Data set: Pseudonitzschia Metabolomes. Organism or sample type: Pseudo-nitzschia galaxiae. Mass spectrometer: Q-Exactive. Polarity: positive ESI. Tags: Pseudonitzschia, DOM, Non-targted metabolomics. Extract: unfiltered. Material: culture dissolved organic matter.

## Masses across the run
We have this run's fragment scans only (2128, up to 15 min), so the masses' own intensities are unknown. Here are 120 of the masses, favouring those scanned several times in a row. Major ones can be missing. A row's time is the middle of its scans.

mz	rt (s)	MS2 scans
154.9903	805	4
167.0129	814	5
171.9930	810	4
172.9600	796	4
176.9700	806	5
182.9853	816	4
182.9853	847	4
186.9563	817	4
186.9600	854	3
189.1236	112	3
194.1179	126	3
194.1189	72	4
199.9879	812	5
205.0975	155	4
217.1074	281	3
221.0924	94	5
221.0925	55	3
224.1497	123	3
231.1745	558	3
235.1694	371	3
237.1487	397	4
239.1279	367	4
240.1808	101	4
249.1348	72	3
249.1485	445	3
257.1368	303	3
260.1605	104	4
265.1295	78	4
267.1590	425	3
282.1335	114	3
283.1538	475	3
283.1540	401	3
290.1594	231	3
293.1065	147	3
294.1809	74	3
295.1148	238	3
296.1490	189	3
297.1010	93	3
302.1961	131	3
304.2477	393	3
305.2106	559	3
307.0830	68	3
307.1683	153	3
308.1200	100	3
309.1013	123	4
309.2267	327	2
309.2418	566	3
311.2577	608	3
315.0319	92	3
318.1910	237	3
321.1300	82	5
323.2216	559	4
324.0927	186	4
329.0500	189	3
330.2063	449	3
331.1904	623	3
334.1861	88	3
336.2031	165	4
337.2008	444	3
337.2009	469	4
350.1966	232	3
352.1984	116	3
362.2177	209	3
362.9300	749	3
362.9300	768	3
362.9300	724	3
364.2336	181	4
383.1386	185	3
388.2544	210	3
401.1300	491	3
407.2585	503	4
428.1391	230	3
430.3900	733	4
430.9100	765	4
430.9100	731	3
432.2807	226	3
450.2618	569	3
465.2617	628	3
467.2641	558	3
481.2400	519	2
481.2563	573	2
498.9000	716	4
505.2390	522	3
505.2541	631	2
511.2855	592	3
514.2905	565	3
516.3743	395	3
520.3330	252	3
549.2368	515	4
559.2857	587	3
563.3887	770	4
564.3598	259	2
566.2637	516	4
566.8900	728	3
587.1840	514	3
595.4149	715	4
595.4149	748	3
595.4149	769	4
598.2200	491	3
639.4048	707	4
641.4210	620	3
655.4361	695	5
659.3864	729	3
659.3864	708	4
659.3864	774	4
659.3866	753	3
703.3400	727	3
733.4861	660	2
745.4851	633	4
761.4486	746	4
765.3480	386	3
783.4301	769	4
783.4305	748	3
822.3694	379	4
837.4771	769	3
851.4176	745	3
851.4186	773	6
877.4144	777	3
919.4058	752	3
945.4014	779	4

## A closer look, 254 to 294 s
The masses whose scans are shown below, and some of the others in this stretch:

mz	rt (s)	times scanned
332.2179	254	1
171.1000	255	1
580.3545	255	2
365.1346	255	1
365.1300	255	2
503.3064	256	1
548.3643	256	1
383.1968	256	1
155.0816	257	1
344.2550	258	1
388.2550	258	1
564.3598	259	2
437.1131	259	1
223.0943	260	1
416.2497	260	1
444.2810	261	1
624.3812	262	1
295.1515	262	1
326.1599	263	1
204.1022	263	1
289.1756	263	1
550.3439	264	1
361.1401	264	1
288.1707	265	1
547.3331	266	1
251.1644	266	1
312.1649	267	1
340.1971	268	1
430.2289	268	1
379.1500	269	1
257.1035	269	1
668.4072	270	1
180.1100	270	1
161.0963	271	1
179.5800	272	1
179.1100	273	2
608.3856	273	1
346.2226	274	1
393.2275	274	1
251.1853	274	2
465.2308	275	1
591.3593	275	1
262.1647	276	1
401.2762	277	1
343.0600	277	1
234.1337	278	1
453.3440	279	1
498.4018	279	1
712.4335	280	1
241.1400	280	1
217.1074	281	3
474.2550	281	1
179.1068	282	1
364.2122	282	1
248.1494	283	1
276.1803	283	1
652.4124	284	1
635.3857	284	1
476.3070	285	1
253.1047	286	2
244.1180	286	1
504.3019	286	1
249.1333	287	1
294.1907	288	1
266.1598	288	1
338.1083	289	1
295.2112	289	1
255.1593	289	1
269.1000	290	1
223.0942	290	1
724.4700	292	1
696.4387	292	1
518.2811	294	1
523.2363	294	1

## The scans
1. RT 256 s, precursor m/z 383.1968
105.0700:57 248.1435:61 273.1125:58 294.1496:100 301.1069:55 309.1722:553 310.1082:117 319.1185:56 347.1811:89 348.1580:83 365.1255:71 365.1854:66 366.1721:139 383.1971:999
Ion C22H27N2O4+, likely [M+H]+ of C22H26N2O4; structure open.
Assigned peaks:
  105.0700 C8H9+
  248.1435 C18H18N+
  273.1125 C16H17O4+
  294.1496 C19H20NO2+
  309.1722 C20H23NO2+•
  310.1082 C18H16NO4+
  365.1854 C22H25N2O3+
  383.1971 C22H27N2O4+ (precursor)

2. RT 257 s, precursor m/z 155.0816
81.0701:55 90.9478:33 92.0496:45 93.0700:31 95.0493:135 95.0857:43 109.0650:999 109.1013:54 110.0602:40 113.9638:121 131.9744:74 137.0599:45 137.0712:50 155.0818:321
Ion C7H11N2O2+, likely [M+H]+ of C7H10N2O2; structure open.

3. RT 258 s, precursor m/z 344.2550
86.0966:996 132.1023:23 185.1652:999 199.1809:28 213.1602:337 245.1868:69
Tentatively Val-Leu-Ile, CCC(C)C(NC(=O)C(CC(C)C)NC(=O)C(N)C(C)C)C(=O)O or a related isomer (C17H33N3O4, [M+H]+). Class: Polypeptides.
Assigned peaks:
  86.0966 C5H12N+
  185.1652 C10H21N2O+
  213.1602 C11H21N2O2+
  245.1868 C12H25N2O3+

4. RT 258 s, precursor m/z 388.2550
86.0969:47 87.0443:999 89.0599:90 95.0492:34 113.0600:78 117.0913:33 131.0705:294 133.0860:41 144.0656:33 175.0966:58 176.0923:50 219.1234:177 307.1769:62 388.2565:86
Tentatively Octaethylene glycol, OCCOCCOCCOCCOCCOCCOCCOCCO (C16H34O9, [M+NH4]+).
Ranked candidates for C16H34O9 [M+NH4]+:
  Octaethylene glycol, OCCOCCOCCOCCOCCOCCOCCOCCO 59%
  something else 41%
Assigned peaks:
  87.0443 C4H7O2+
  89.0599 C4H9O2+
  113.0600 C6H9O2+
  131.0705 C6H11O3+
  133.0860 C6H13O3+
  175.0966 C8H15O4+
  176.0923 C7H14NO4+
  388.2565 C16H38NO9+ (precursor)

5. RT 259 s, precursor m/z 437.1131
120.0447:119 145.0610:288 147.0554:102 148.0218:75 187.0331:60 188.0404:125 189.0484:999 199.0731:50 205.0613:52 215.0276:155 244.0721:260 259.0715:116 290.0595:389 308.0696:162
Mass differences fit C5H7NO3 to 308.0696. Formula candidates: C18H21N4O7S+ 0.65. The first would be C18H20N4O7S as [M+H]+. If C18H21N4O7S+: fragment formulas: 308.0696 C13H14N3O4S+, 290.0595 C13H12N3O3S+, 244.0721 C12H10N3O3+, 215.0276 C11H7N2OS+, 205.0613 C10H9N2O3+, 189.0484 C10H9N2S+, 187.0331 C10H7N2S+, 148.0218 C8H6NS+, 147.0554 C8H7N2O+, 145.0610 C5H9N2O3+, 120.0447 C7H6NO+. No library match.

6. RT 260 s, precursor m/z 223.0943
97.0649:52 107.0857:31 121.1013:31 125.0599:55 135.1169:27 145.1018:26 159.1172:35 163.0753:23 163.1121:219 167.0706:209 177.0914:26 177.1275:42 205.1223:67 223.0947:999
Ion C10H16NaO4+, likely [M+Na]+ of C10H16O4; structure open.
Assigned peaks:
  97.0649 C6H9O+
  107.0857 C8H11+
  121.1013 C9H13+
  125.0599 C7H9O2+
  163.0753 C10H11O2+
  167.0706 C9H11O3+
  223.0947 C10H16NaO4+ (precursor)

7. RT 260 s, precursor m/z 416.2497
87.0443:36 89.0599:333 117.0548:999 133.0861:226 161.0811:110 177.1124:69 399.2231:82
Tentatively COC(=O)COCCOCCOCCOCCOCCOCCOCCO or a related isomer (C17H34O10, [M+NH4]+).
Ranked candidates for C17H34O10 [M+NH4]+:
  COC(=O)COCCOCCOCCOCCOCCOCCOCCO 38%
  something else 62%
Assigned peaks:
  89.0599 C4H9O2+
  117.0548 C5H9O3+
  133.0861 C6H13O3+
  161.0811 C7H13O4+
  177.1124 C8H17O4+
  399.2231 C17H35O10+

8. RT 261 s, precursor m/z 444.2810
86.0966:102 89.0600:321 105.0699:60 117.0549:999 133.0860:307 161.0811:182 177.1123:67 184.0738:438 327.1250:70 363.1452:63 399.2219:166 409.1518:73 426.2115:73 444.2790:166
Small ions: 161.0811 C7H13O4+, 133.0860 C6H13O3+, 117.0549 C5H9O3+, 105.0699 C8H9+, 89.0600 C4H9O2+, 86.0966 C5H12N+. Often a marker: 133.0860 (polyethylene glycol unit), 89.0600 (polyethylene glycol unit); isomers are possible. Formula: undetermined. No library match.

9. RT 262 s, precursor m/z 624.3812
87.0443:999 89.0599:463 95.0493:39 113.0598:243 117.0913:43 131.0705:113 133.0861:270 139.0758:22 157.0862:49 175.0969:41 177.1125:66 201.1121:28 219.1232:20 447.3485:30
Small ions: 133.0861 C6H13O3+, 131.0705 C6H11O3+, 113.0598 C6H9O2+, 89.0599 C4H9O2+, 87.0443 C4H7O2+. Often a marker: 133.0861 (polyethylene glycol unit), 89.0599 (polyethylene glycol unit); isomers are possible. Formula: undetermined. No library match.

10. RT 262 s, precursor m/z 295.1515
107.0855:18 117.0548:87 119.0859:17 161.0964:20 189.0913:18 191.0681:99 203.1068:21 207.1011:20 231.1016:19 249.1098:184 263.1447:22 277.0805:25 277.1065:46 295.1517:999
Tentative composition C12H19N6O3+. This spectrum alone may not be enough to confirm it.
Ranked candidates for C12H18N6O3 [M+H]+:
  Puromycin aminonucleoside, CN(C)c1ncnc2c1ncn2C1OC(CO)C(N)C1O 44%
  CN(C)c1ncnc2c1ncn2C1OC(CO)C(O)C1N 3%
  something else 53%
Assigned peaks:
  107.0855 C8H11+
  117.0548 C5H9O3+
  191.0681 C7H7N6O+
  207.1011 C10H13N3O2+•
  249.1098 C10H13N6O2+
  295.1517 C12H19N6O3+ (precursor)

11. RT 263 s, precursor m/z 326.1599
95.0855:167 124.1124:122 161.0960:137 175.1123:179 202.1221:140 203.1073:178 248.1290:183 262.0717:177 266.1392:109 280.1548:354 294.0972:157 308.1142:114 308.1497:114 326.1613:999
Ion C16H24NO6+, likely [M+H]+ of C16H23NO6; structure open. Class: Carboxylic acids and derivatives.
Assigned peaks:
  95.0855 C7H11+
  124.1124 C8H14N+
  161.0960 C11H13O+
  175.1123 C12H15O+
  202.1221 C13H16NO+
  203.1073 C13H15O2+
  248.1290 C14H18NO3+
  266.1392 C14H20NO4+
  280.1548 C15H22NO4+
  308.1497 C16H22NO5+
  326.1613 C16H24NO6+ (precursor)

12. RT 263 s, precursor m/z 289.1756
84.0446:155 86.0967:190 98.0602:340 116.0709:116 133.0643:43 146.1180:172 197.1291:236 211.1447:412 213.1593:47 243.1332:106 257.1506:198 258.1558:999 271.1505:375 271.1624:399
The ion is C13H25N2O5+. A better scan would help confirm this.

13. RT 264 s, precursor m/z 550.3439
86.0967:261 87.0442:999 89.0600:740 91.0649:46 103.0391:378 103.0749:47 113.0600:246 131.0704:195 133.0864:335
Tentative composition C23H52NO13+.
Assigned peaks:
  87.0442 C4H7O2+
  89.0600 C4H9O2+
  103.0391 C4H7O3+
  103.0749 C5H11O2+
  113.0600 C6H9O2+
  131.0704 C6H11O3+
  133.0864 C6H13O3+

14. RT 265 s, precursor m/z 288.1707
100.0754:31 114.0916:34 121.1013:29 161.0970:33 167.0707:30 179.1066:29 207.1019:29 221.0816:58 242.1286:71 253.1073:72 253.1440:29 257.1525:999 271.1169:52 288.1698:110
Formula candidates: C16H22N3O2+ 0.40. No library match.

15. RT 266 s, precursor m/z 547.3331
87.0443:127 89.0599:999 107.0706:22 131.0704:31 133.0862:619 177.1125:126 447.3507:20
Likely dodecaethylene glycol, OCCOCCOCCOCCOCCOCCOCCOCCOCCOCCOCCOCCO (C24H50O13, [M+H]+). Class: Organooxygen compounds.
Ranked candidates for C24H50O13 [M+H]+:
  dodecaethylene glycol, OCCOCCOCCOCCOCCOCCOCCOCCOCCOCCOCCOCCO 84%
  something else 16%
Assigned peaks:
  87.0443 C4H7O2+
  89.0599 C4H9O2+ (*CCOCCO)
  133.0862 C6H13O3+ (*CCOCCOCCO)
  177.1125 C8H17O4+ (*CCOCCOCCOCCO)

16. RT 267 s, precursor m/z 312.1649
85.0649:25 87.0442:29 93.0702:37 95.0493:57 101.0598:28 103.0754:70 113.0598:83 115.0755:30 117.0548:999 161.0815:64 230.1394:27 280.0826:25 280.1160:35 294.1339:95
Ion C12H26NO8+, likely [M+NH4]+ of C12H22O8; structure open.
Ranked candidates for C12H22O8 [M+NH4]+:
  COC(=O)COCCOCCOCCOCC(=O)OC 36%
  COCC(=O)OCCOCCOCCOC(=O)COC 9%
  O=C(O)CCOCCOCCOCCOCCC(=O)O 6%
  something else 49%
Assigned peaks:
  95.0493 C6H7O+
  103.0754 C5H11O2+
  113.0598 C6H9O2+
  117.0548 C5H9O3+
  161.0815 C7H13O4+

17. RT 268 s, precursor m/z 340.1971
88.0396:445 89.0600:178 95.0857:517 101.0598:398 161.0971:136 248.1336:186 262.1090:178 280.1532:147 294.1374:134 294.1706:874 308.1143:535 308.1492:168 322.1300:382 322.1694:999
Small ions: 101.0598 C5H9O2+, 95.0857 C7H11+, 89.0600 C4H9O2+, 88.0396 C3H6NO2+. Often a marker: 89.0600 (polyethylene glycol unit); isomers are possible. Formula: undetermined. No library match.

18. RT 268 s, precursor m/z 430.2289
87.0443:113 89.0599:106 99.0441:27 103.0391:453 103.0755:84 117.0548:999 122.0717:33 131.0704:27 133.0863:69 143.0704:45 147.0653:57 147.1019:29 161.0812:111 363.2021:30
Likely COC(=O)COCCOCCOCCOCCOCCOCCOCC(=O)O (C17H32O11, [M+NH4]+). Class: Carboxylic acids and derivatives.
Ranked candidates for C17H32O11 [M+NH4]+:
  COC(=O)COCCOCCOCCOCCOCCOCCOCC(=O)O 74%
  something else 26%
Assigned peaks:
  87.0443 C4H7O2+
  89.0599 C4H9O2+
  103.0391 C4H7O3+
  103.0755 C5H11O2+
  117.0548 C5H9O3+ (*CCOCC(=O)OC)
  133.0863 C6H13O3+
  143.0704 C7H11O3+
  147.0653 C6H11O4+
  161.0812 C7H13O4+ (*CCOCCOCC(=O)OC)

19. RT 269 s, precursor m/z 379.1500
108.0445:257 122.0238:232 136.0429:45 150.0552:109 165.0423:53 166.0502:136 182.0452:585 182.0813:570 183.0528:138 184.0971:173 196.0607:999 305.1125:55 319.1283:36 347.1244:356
Ion C18H23N2O7+, likely [M+H]+ of C18H22N2O7; structure open.
Assigned peaks:
  108.0445 C6H6NO+
  122.0238 C6H4NO2+
  150.0552 C8H8NO2+
  166.0502 C8H8NO3+
  182.0452 C8H8NO4+
  182.0813 C9H12NO3+
  183.0528 C8H9NO4+•
  184.0971 C9H14NO3+
  196.0607 C9H10NO4+
  347.1244 C17H19N2O6+

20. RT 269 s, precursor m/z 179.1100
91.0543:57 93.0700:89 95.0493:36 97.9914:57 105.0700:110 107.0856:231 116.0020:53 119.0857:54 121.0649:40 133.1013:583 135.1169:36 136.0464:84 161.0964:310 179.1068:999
Formula: undetermined. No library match.

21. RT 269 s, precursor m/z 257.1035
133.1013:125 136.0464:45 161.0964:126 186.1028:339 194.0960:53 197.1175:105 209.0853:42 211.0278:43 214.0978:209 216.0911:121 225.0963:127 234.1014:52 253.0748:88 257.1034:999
Tentatively Lumiflavin, Cc1cc2nc3c(O)nc(=O)nc-3n(C)c2cc1C or a related isomer (C13H12N4O2, [M+H]+).
Ranked candidates for C13H12N4O2 [M+H]+:
  Lumiflavin, Cc1cc2nc3c(O)nc(=O)nc-3n(C)c2cc1C 29%
  something else 71%
Assigned peaks:
  133.1013 C10H13+
  161.0964 C11H13O+
  186.1028 C11H12N3+
  214.0978 C12H12N3O+
  257.1034 C13H13N4O2+ (precursor)

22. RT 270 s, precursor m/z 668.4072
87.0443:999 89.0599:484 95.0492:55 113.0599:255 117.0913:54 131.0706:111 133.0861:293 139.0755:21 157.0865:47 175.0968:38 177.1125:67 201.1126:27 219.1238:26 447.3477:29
Small ions: 133.0861 C6H13O3+, 131.0706 C6H11O3+, 117.0913 C6H13O2+, 113.0599 C6H9O2+, 95.0492 C6H7O+, 89.0599 C4H9O2+, 87.0443 C4H7O2+. Often a marker: 133.0861 (polyethylene glycol unit), 89.0599 (polyethylene glycol unit); isomers are possible. Formula: undetermined. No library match.

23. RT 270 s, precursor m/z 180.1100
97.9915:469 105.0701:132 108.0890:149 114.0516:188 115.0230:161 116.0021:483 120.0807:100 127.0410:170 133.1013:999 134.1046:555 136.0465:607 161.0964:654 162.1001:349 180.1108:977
Mass differences fit H2O to 162.1001, CH2O2 to 134.1046. Formula: undetermined. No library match.

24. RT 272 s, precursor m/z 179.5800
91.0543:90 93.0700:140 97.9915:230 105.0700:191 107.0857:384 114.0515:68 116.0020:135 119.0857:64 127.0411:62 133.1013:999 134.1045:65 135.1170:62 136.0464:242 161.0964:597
Formula: undetermined. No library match.

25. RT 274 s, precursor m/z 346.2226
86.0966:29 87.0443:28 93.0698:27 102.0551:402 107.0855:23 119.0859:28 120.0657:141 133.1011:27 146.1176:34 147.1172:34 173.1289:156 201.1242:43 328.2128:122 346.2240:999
Ion C17H32NO6+, likely [M+H]+ of C17H31NO6; structure open.
Assigned peaks:
  86.0966 C5H12N+
  87.0443 C4H7O2+
  93.0698 C7H9+
  102.0551 C4H8NO2+
  107.0855 C8H11+
  119.0859 C9H11+
  120.0657 C4H10NO3+
  133.1011 C10H13+
  146.1176 C7H16NO2+
  147.1172 C11H15+
  328.2128 C17H30NO5+
  346.2240 C17H32NO6+ (precursor)

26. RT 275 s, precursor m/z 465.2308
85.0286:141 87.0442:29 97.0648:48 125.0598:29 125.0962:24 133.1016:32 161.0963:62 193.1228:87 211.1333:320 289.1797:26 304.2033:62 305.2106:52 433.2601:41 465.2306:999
Tentatively COC(=O)COCCOCCOCCOCCOCCOCCOCCOCCO (C19H38O11, [M+Na]+). Class: Carboxylic acids and derivatives. This ion alone may not settle the call.
Assigned peaks:
  85.0286 C4H5O2+
  87.0442 C4H7O2+
  97.0648 C6H9O+
  125.0598 C7H9O2+
  125.0962 C8H13O+
  133.1016 C10H13+
  161.0963 C11H13O+
  193.1228 C12H17O2+
  211.1333 C12H19O3+
  289.1797 C18H25O3+
  465.2306 C19H38NaO11+ (precursor)

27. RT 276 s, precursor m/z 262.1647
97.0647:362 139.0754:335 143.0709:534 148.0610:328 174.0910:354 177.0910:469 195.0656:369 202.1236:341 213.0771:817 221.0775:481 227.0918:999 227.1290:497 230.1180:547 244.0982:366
Tentative composition C12H24NO5+. This ion alone may not settle the call.

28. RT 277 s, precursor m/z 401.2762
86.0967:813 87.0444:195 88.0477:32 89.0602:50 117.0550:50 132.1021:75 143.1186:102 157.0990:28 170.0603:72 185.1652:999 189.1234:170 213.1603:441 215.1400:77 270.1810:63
Ion C19H37N4O5+, likely [M+H]+ of C19H36N4O5; structure open.
Assigned peaks:
  86.0967 C5H12N+
  87.0444 C4H7O2+
  117.0550 C5H9O3+
  132.1021 C6H14NO2+
  143.1186 C7H15N2O+
  170.0603 C11H8NO+
  185.1652 C10H21N2O+
  189.1234 C8H17N2O3+
  213.1603 C11H21N2O2+
  215.1400 C10H19N2O3+
  270.1810 C13H24N3O3+

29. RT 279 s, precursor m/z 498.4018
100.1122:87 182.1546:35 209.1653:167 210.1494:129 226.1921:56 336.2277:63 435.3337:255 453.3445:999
Tentative composition C25H56NO8+. This spectrum alone may not be enough to confirm it.

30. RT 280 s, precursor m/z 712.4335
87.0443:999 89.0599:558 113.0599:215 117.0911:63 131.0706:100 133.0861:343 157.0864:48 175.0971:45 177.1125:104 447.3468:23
Small ions: 133.0861 C6H13O3+, 131.0706 C6H11O3+, 117.0911 C6H13O2+, 113.0599 C6H9O2+, 89.0599 C4H9O2+, 87.0443 C4H7O2+. Often a marker: 133.0861 (polyethylene glycol unit), 89.0599 (polyethylene glycol unit); isomers are possible. Formula: undetermined. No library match.

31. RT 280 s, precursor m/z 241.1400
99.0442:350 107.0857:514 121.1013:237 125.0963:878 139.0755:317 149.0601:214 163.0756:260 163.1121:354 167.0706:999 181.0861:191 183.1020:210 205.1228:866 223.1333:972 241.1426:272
Formula: undetermined. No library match.

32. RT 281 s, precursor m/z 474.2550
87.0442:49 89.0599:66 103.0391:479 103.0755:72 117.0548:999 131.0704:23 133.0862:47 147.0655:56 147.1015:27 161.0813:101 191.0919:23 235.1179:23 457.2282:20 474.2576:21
Likely COC(=O)COCCOCCOCCOCCOCCOCCOCCOCC(=O)O (C19H36O12, [M+NH4]+).
Ranked candidates for C19H36O12 [M+NH4]+:
  COC(=O)COCCOCCOCCOCCOCCOCCOCCOCC(=O)O 72%
  something else 28%
Assigned peaks:
  87.0442 C4H7O2+
  89.0599 C4H9O2+
  103.0391 C4H7O3+
  103.0755 C5H11O2+
  117.0548 C5H9O3+ (*CCOCC(=O)OC)
  133.0862 C6H13O3+
  147.0655 C6H11O4+
  161.0813 C7H13O4+ (*CCOCCOCC(=O)OC)
  474.2576 C19H40NO12+ (precursor)

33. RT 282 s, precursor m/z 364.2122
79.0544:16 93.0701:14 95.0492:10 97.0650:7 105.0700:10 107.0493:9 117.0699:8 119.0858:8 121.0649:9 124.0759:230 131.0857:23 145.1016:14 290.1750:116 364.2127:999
Tentative composition C20H30NO5+.
Assigned peaks:
  79.0544 C6H7+
  93.0701 C7H9+
  95.0492 C6H7O+
  105.0700 C8H9+
  107.0493 C7H7O+
  124.0759 C7H10NO+
  131.0857 C10H11+
  145.1016 C11H13+
  290.1750 C17H24NO3+
  364.2127 C20H30NO5+ (precursor)

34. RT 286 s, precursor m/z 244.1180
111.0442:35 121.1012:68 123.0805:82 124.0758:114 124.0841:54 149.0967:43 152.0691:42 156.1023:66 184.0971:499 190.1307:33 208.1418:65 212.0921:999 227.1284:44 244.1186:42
Ion C11H18NO5+, likely [M+H]+ of C11H17NO5; structure open.
Assigned peaks:
  121.1012 C9H13+
  123.0805 C8H11O+
  124.0758 C7H10NO+
  149.0967 C10H13O+
  156.1023 C8H14NO2+
  184.0971 C9H14NO3+
  212.0921 C10H14NO4+
  244.1186 C11H18NO5+ (precursor)

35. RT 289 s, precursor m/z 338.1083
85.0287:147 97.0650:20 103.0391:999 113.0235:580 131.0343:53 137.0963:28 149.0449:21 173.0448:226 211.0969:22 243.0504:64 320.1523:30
The ion is C12H20NO10+.
Assigned peaks:
  85.0287 C4H5O2+
  103.0391 C4H7O3+
  113.0235 C5H5O3+
  131.0343 C5H7O4+
  173.0448 C7H9O5+
  243.0504 C10H11O7+

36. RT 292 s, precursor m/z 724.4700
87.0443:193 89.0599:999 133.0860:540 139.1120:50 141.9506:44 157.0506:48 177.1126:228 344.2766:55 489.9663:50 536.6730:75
Tentative composition C32H70NO16+.
Ranked candidates for C32H66O16 [M+NH4]+:
  OCCOCCOCCOCCOCCOCCOCCOCCCCOCCOCCOCCOCCOCCOCCOCCO (in silico) 11%
  CCOCCOCCOCCOCCOCCOCCOCCOCCOCCOCCOCCOCCOCCOCCOCCO 4%
  something else 85%
Assigned peaks:
  87.0443 C4H7O2+
  89.0599 C4H9O2+
  133.0860 C6H13O3+
  139.1120 C9H15O+
  157.0506 C7H9O4+
  177.1126 C8H17O4+

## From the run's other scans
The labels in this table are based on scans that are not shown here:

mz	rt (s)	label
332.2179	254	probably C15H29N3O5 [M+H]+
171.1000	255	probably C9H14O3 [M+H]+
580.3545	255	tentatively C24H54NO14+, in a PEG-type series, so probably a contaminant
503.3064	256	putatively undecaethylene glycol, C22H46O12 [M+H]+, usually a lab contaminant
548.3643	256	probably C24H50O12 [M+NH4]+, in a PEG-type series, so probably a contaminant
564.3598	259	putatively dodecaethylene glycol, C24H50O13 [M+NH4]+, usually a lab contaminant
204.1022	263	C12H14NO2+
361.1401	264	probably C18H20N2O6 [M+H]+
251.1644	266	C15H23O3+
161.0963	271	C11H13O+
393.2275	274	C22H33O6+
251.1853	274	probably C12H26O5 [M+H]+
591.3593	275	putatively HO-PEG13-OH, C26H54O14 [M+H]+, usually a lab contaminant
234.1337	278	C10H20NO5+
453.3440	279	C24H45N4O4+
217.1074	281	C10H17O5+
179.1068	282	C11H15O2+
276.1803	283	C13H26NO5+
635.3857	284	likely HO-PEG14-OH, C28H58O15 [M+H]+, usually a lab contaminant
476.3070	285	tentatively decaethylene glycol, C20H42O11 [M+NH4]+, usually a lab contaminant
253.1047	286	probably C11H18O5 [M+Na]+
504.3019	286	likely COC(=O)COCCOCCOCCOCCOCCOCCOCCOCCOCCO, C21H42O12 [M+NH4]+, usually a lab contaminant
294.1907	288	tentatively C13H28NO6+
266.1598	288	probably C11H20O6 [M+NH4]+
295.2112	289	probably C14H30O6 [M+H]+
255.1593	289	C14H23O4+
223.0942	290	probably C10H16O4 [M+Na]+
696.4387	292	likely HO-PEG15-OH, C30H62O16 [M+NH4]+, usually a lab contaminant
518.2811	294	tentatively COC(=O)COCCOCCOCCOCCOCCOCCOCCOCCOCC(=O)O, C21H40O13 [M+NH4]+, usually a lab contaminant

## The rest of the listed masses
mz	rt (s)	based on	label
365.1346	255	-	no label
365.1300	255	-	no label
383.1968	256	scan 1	probably C22H26N2O4 [M+H]+
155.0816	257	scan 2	probably C7H10N2O2 [M+H]+
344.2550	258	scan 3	tentatively Val-Leu-Ile or an isomer, C17H33N3O4 [M+H]+
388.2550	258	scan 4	tentatively Octaethylene glycol, C16H34O9 [M+NH4]+, usually a lab contaminant
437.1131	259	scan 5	no label
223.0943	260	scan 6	probably C10H16O4 [M+Na]+
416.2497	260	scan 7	tentatively COC(=O)COCCOCCOCCOCCOCCOCCOCCO or an isomer, C17H34O10 [M+NH4]+, usually a lab contaminant
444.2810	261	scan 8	no label
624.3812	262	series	likely an ethoxylated polymer, in a series with steps of C2H4O
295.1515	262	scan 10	tentatively C12H19N6O3+
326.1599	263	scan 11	probably C16H23NO6 [M+H]+
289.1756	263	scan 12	probably C13H25N2O5+
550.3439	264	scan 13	tentatively C23H52NO13+
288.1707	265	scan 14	no label
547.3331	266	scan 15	likely dodecaethylene glycol, C24H50O13 [M+H]+, usually a lab contaminant
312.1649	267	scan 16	probably C12H22O8 [M+NH4]+
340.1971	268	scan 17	no label
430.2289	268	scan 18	likely COC(=O)COCCOCCOCCOCCOCCOCCOCC(=O)O, C17H32O11 [M+NH4]+, usually a lab contaminant
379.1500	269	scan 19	probably C18H22N2O7 [M+H]+
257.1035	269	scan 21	tentatively Lumiflavin or an isomer, C13H12N4O2 [M+H]+
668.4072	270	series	likely an ethoxylated polymer, in a series with steps of C2H4O
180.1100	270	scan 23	no label
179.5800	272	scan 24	no label
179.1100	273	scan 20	no label
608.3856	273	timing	probably [M+NH4]+ of the molecule that gives 591.3593 (putatively HO-PEG13-OH), usually a lab contaminant
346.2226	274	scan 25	probably C17H31NO6 [M+H]+
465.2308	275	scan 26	tentatively COC(=O)COCCOCCOCCOCCOCCOCCOCCOCCO, C19H38O11 [M+Na]+, usually a lab contaminant
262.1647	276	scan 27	tentatively C12H24NO5+
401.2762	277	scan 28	probably C19H36N4O5 [M+H]+
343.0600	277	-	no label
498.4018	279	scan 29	tentatively C25H56NO8+
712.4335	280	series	likely an ethoxylated polymer, in a series with steps of C2H4O
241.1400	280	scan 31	no label
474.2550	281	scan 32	likely COC(=O)COCCOCCOCCOCCOCCOCCOCCOCC(=O)O, C19H36O12 [M+NH4]+, usually a lab contaminant
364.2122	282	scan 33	tentatively C20H30NO5+
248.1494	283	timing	probably [M+NH4]+ of the molecule that gives 253.1047 (C11H18O5)
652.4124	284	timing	probably [M+NH4]+ of the molecule that gives 635.3857 (likely HO-PEG14-OH), usually a lab contaminant
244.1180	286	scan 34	probably C11H17NO5 [M+H]+
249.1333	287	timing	probably [M+H]+ of the molecule that gives 266.1598 (C11H20O6)
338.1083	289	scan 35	C12H20NO10+
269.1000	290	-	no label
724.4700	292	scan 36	tentatively C32H70NO16+
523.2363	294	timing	probably [M+Na]+ of the molecule that gives 518.2811 (tentatively COC(=O)COCCOCCOCCOCCOCCOCCOCCOCCOCC(=O)O), usually a lab contaminant

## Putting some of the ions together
- At 275 s, 2 masses probably come from one molecule, putatively HO-PEG13-OH (C26H54O14), usually a lab contaminant: 591.3593 [M+H]+ and 608.3856 [M+NH4]+.
- At 284 s, 2 masses probably come from one molecule, likely HO-PEG14-OH (C28H58O15), usually a lab contaminant: 635.3857 [M+H]+ and 652.4124 [M+NH4]+.
- At 286 s, 2 masses probably come from one molecule, C11H18O5: 253.1047 [M+Na]+ and 248.1494 [M+NH4]+.
- At 288 s, 2 masses probably come from one molecule, C11H20O6: 266.1598 [M+NH4]+ and 249.1333 [M+H]+.
- At 294 s, 2 masses probably come from one molecule, tentatively COC(=O)COCCOCCOCCOCCOCCOCCOCCOCCOCC(=O)O (C21H40O13), usually a lab contaminant: 518.2811 [M+NH4]+ and 523.2363 [M+Na]+.